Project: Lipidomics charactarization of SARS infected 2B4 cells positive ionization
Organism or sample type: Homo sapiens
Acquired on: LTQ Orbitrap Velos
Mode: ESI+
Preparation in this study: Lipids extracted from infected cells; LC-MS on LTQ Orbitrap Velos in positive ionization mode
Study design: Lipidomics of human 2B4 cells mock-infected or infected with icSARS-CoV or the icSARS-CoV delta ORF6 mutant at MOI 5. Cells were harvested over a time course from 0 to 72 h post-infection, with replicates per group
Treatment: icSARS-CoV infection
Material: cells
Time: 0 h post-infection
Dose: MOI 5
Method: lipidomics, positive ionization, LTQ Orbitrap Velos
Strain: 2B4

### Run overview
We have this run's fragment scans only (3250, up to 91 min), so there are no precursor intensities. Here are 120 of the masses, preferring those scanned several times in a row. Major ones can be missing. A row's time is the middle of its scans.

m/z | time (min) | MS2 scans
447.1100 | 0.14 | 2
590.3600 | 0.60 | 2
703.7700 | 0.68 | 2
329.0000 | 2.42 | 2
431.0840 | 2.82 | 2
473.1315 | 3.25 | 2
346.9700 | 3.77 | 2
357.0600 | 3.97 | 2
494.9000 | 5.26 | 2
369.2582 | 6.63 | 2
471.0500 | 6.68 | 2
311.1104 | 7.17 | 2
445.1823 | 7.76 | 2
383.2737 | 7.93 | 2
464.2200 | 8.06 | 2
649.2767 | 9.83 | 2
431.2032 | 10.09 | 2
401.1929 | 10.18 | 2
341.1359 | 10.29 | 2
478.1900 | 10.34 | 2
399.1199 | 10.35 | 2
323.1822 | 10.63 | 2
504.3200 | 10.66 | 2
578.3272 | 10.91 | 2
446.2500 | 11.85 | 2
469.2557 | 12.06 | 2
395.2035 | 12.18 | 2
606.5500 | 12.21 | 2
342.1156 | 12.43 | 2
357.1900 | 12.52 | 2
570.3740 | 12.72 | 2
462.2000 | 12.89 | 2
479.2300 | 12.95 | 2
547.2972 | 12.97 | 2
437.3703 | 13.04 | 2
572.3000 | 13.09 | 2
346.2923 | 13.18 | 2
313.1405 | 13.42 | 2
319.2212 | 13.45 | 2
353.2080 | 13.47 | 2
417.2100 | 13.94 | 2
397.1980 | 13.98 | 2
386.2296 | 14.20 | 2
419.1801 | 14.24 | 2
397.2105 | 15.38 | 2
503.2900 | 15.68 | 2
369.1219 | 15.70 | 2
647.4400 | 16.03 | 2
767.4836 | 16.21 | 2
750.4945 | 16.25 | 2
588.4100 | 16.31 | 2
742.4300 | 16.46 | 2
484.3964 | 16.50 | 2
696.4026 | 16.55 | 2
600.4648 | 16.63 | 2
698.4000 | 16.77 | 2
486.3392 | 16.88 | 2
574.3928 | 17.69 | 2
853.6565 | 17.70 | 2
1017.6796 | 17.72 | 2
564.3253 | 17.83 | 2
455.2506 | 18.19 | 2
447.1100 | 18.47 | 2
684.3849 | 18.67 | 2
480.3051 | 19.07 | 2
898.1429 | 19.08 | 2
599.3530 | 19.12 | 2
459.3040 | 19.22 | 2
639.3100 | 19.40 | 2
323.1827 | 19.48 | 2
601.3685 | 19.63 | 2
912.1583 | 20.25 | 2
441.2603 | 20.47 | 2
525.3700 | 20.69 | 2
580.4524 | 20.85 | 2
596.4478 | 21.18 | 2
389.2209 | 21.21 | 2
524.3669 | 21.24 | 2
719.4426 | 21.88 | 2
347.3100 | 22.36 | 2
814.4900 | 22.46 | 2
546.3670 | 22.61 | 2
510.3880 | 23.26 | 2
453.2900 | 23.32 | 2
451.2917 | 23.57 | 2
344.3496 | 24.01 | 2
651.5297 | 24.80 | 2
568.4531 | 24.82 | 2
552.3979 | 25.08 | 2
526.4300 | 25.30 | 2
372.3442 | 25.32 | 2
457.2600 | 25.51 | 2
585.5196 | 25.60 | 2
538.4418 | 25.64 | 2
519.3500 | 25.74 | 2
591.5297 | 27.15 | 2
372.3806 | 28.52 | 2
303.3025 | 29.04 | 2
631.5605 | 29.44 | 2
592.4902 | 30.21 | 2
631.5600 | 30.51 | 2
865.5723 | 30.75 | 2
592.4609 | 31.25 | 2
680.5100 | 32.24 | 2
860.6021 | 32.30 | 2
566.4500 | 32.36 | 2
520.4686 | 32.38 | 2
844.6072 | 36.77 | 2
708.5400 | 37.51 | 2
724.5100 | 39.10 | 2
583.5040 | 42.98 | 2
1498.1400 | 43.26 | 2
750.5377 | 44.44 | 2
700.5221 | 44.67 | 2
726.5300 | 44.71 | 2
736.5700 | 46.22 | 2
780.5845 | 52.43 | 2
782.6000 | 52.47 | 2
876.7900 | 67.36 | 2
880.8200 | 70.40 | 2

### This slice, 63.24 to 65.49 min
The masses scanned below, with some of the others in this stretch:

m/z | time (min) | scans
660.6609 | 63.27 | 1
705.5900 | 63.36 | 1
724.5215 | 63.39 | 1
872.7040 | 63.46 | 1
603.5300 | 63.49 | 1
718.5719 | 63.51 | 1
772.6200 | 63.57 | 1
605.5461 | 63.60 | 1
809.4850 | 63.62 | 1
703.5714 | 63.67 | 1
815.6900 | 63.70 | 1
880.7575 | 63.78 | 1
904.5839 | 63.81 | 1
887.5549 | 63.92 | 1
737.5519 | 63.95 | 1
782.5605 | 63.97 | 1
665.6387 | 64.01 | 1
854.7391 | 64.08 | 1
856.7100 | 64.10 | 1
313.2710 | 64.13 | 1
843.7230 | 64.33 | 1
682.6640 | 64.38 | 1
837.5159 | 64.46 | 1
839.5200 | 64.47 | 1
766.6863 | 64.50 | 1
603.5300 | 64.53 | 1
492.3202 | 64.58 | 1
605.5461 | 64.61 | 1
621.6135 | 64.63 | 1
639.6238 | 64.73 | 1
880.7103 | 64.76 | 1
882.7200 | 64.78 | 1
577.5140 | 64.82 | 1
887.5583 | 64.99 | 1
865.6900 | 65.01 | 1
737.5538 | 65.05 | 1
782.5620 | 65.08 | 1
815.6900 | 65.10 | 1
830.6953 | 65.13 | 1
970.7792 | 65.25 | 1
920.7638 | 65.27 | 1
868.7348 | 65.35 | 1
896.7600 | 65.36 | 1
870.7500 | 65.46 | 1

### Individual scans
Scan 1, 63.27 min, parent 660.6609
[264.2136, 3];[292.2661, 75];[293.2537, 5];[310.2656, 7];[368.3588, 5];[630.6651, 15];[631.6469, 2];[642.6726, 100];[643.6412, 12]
Composition C44H86NO2+; not identified further. A better scan would help confirm this.

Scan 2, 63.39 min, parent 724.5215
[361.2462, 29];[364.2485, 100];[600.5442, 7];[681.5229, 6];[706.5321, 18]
Composition C41H75NO7P+; not identified further. A better scan would help confirm this.
Peaks:
361.2462: C19H38O4P+

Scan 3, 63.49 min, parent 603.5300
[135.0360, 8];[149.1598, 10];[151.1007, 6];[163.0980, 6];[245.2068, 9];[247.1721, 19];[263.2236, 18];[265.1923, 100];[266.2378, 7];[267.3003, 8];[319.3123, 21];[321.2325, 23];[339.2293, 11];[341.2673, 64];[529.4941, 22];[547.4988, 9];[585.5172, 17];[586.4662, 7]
Ion formula probably C39H71O4+.
Peaks:
585.5172: C39H69O3+
529.4941: C36H65O2+
341.2673: C20H37O4+
265.1923: C20H25+

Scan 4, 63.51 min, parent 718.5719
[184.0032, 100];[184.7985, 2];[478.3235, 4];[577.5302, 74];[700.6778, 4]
Ion formula probably C40H81NO7P+. A better scan would help confirm this.

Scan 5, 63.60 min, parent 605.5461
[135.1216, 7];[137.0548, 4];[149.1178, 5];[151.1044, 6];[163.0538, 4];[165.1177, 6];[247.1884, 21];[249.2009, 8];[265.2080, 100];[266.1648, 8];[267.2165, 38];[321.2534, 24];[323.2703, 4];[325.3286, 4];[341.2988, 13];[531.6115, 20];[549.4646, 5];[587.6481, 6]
Ion formula probably C39H73O4+.

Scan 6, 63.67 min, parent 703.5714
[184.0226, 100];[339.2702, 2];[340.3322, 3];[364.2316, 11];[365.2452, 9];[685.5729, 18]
Tentative formulas, best first: C39H80N2O6P+, score 0.11.

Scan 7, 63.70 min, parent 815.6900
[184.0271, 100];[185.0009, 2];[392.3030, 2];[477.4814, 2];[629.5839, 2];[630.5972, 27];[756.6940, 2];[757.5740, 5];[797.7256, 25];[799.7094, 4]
Probably SM 42:1;O2, C47H95N2O6P, as [M+H]+. A better scan would help confirm this.
Peaks:
184.0271: C8H9O3P+•

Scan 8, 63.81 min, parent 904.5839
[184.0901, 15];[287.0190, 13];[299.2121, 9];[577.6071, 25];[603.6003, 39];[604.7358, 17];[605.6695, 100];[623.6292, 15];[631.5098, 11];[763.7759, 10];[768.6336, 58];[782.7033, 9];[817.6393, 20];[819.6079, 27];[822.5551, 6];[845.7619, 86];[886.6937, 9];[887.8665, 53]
Ion formula probably C47H87NO13P+. Some main peaks are unassigned, so the spectrum may be mixed.

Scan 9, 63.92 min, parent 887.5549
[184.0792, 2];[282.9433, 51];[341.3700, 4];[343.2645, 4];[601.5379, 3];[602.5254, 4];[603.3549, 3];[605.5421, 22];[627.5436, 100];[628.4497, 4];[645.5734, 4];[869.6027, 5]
C45H85NaO13P+; most likely C45H85O13P as [M+Na]+. No structure assigned. Likely class: Glycerophospholipids. A better scan would help confirm this.
Peaks:
605.5421: C37H74NaO4+
282.9433: C4H5NaO11P+

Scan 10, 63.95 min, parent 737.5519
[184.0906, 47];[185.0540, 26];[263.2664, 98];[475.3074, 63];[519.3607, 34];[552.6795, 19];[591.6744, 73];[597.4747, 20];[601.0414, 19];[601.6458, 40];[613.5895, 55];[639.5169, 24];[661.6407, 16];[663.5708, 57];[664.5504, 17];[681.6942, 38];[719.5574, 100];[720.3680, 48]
Ion formula probably C42H78N2O6P+. A better scan would help confirm this.

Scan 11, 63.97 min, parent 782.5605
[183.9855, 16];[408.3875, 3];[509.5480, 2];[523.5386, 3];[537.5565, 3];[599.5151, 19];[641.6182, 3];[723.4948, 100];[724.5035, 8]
Ion formula probably C42H82NNaO8P+.

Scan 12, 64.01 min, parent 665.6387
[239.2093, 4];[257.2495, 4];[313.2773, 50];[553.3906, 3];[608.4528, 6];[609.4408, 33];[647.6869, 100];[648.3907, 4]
Ion formula probably C43H85O4+. Some main peaks are unassigned, so the spectrum may be mixed.

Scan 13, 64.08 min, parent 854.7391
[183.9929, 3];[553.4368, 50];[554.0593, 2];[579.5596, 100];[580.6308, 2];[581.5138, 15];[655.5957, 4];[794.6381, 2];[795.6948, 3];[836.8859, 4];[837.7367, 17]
Composition C51H100NO8+; not identified further. A better scan would help confirm this.

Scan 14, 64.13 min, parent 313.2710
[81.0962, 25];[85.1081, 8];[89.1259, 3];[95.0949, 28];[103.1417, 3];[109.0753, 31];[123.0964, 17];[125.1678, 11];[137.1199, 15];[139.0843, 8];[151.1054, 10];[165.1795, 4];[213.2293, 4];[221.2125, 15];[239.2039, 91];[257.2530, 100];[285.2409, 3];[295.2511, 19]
Ion formula probably C19H37O3+. A better scan would help confirm this. Some main peaks are unassigned, so the spectrum may be mixed.

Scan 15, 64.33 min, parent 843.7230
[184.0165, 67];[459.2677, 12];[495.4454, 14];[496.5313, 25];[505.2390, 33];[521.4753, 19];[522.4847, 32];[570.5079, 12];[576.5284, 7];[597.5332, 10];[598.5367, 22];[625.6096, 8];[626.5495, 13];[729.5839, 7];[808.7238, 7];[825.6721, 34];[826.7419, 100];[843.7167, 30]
Ion formula probably C53H96NO6+. The selected precursor is its M+1 isotope peak.

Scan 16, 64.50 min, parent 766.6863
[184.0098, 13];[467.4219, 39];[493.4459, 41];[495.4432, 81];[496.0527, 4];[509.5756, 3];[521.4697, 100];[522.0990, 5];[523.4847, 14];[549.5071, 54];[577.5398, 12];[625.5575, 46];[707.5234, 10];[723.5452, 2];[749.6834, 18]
Composition C47H92NO6+; not identified further. A better scan would help confirm this.

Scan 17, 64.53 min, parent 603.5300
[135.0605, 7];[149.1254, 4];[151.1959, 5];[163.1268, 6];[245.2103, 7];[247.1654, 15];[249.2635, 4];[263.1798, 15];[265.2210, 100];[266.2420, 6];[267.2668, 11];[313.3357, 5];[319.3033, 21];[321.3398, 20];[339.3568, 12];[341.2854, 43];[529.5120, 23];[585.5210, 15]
Ion formula probably C39H71O4+. Some main peaks are unassigned, so the spectrum may be mixed.

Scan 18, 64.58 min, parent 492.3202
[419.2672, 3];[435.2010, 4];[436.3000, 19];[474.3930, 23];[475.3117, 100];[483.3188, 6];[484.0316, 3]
Ion formula probably C28H47NO4P+. Another ion of the same compound would help confirm this. Some main peaks are unassigned, so the spectrum may be mixed.

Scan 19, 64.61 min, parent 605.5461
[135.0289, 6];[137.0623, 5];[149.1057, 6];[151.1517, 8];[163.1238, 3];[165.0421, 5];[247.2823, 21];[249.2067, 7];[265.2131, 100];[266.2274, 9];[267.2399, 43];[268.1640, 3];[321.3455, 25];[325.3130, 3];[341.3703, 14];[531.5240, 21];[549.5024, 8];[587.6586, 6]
Ion formula probably C39H73O4+.

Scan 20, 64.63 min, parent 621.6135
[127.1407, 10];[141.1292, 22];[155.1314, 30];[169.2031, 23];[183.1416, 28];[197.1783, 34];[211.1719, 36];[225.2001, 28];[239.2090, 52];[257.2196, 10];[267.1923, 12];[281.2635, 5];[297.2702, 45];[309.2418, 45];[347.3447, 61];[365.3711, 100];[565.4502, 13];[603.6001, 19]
Ion formula probably C41H81O3+. A better scan would help confirm this. Some main peaks are unassigned, so the spectrum may be mixed.

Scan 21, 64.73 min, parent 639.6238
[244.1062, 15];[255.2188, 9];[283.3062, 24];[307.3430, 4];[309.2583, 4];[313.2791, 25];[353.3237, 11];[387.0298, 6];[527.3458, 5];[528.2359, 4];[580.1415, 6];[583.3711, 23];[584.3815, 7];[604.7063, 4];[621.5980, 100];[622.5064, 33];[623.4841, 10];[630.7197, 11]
Ion formula probably C41H83O4+. A better scan would help confirm this. Some main peaks are unassigned, so the spectrum may be mixed.

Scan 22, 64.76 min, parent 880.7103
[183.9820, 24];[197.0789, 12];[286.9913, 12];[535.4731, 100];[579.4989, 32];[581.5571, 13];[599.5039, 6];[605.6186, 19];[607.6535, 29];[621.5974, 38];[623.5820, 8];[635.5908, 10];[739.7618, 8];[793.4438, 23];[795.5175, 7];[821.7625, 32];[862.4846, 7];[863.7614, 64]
Ion formula probably C52H99NO7P+. A better scan would help confirm this.

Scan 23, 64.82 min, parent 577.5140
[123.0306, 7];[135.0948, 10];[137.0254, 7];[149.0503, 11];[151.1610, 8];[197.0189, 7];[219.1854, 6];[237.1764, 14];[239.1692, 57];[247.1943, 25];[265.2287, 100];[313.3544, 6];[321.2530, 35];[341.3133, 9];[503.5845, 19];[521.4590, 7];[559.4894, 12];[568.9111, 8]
Ion formula probably C37H69O4+. A better scan would help confirm this.

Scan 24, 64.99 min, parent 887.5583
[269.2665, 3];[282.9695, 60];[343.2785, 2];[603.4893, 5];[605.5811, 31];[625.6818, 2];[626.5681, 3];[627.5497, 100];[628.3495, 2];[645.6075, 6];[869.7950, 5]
C47H84O13P+; most likely C47H83O13P as [M+H]+. No structure assigned. A better scan would help confirm this.
Peaks:
627.5497: C38H75O6+
605.5811: C40H77O3+
603.4893: C38H68O3P+

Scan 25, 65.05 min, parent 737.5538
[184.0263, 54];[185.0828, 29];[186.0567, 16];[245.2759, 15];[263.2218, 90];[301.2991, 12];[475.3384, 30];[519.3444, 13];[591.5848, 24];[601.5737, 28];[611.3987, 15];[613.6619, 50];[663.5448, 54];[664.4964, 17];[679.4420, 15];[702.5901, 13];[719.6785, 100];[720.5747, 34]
Ion formula probably C42H78N2O6P+. A better scan would help confirm this.

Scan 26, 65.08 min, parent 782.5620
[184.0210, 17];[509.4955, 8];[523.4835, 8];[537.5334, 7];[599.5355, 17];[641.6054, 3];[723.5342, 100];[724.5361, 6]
Ion formula probably C44H81NO8P+. A better scan would help confirm this.

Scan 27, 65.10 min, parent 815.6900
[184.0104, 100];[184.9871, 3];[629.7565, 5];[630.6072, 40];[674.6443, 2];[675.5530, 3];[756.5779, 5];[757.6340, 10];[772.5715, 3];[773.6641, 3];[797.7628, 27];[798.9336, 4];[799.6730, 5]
Ion formula probably C47H96N2O6P+. A better scan would help confirm this.

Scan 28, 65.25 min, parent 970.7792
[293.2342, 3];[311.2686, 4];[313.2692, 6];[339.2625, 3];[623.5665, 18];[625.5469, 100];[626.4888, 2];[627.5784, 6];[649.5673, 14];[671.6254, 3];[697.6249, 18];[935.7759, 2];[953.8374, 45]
Ion formula probably C63H104NO6+.

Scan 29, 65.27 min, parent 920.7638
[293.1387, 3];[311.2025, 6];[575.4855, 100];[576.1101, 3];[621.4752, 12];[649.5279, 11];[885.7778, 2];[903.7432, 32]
Ion formula probably C59H102NO6+.
Peaks:
575.4855: C36H65NO4+•

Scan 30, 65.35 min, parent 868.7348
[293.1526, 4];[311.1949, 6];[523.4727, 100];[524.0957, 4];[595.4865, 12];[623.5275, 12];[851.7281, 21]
Ion formula probably C55H98NO6+. Likely class: Glycerolipids.
Peaks:
851.7281: C55H97NO5+•
595.4865: C36H67O6+
523.4727: C36H61NO+•

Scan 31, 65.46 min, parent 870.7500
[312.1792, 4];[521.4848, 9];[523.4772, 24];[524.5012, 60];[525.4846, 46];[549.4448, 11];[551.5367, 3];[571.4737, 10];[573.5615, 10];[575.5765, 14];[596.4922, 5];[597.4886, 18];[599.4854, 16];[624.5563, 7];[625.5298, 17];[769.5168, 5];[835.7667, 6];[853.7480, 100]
Composition C55H100NO6+; not identified further. Likely class: Glycerolipids.
Peaks:
853.7480: C55H99NO5+•
599.4854: C38H65NO4+•
549.4448: C34H61O5+
525.4846: C33H65O4+
524.5012: C33H66NO3+
312.1792: C16H26NO5+

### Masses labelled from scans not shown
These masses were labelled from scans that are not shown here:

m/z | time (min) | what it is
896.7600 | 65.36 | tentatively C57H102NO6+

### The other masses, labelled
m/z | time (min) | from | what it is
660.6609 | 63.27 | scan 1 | probably C44H86NO2+
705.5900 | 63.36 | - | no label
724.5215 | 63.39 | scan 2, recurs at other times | probably C41H75NO7P+ (perhaps background, or a peak's tail)
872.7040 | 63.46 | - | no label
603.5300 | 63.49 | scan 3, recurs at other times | tentatively C39H71O4+ (perhaps background, or a peak's tail)
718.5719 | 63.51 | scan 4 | tentatively C40H81NO7P+
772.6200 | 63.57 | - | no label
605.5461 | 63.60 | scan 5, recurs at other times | tentatively C39H73O4+ (perhaps background, or a peak's tail)
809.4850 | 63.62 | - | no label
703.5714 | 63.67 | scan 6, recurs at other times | no label (perhaps background, or a peak's tail)
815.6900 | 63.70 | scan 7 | likely SM 42:1;O2, C47H95N2O6P [M+H]+
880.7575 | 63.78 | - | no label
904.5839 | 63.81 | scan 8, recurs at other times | tentatively C47H87NO13P+ (the spectrum may be mixed) (perhaps background, or a peak's tail)
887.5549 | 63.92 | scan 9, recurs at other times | probably C45H85O13P [M+Na]+ (perhaps background, or a peak's tail)
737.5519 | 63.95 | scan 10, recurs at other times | tentatively C42H78N2O6P+ (perhaps background, or a peak's tail)
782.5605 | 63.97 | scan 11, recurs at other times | tentatively C42H82NNaO8P+ (perhaps background, or a peak's tail)
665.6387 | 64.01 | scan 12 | tentatively C43H85O4+ (the spectrum may be mixed)
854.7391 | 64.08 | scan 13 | probably C51H100NO8+
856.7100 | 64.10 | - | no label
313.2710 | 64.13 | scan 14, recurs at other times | tentatively C19H37O3+ (the spectrum may be mixed) (perhaps background, or a peak's tail)
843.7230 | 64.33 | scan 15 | perhaps an isotope peak of C53H96NO6+
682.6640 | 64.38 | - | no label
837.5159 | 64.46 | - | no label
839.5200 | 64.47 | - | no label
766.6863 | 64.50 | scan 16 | probably C47H92NO6+
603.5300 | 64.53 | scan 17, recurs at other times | tentatively C39H71O4+ (the spectrum may be mixed) (perhaps background, or a peak's tail)
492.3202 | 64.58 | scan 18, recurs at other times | tentatively C28H47NO4P+ (the spectrum may be mixed) (perhaps background, or a peak's tail)
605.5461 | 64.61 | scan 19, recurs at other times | tentatively C39H73O4+ (perhaps background, or a peak's tail)
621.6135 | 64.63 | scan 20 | tentatively C41H81O3+ (the spectrum may be mixed)
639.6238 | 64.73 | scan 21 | tentatively C41H83O4+ (the spectrum may be mixed)
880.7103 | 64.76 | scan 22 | tentatively C52H99NO7P+
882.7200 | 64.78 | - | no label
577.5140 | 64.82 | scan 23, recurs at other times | tentatively C37H69O4+ (perhaps background, or a peak's tail)
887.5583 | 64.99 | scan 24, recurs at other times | probably C47H83O13P [M+H]+ (perhaps background, or a peak's tail)
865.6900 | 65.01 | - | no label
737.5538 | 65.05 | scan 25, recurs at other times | tentatively C42H78N2O6P+ (perhaps background, or a peak's tail)
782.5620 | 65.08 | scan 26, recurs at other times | tentatively C44H81NO8P+ (perhaps background, or a peak's tail)
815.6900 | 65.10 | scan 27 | tentatively C47H96N2O6P+
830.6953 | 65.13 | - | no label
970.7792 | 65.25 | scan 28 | tentatively C63H104NO6+
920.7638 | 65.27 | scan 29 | tentatively C59H102NO6+
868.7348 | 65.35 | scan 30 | tentatively C55H98NO6+
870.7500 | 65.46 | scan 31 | C55H100NO6+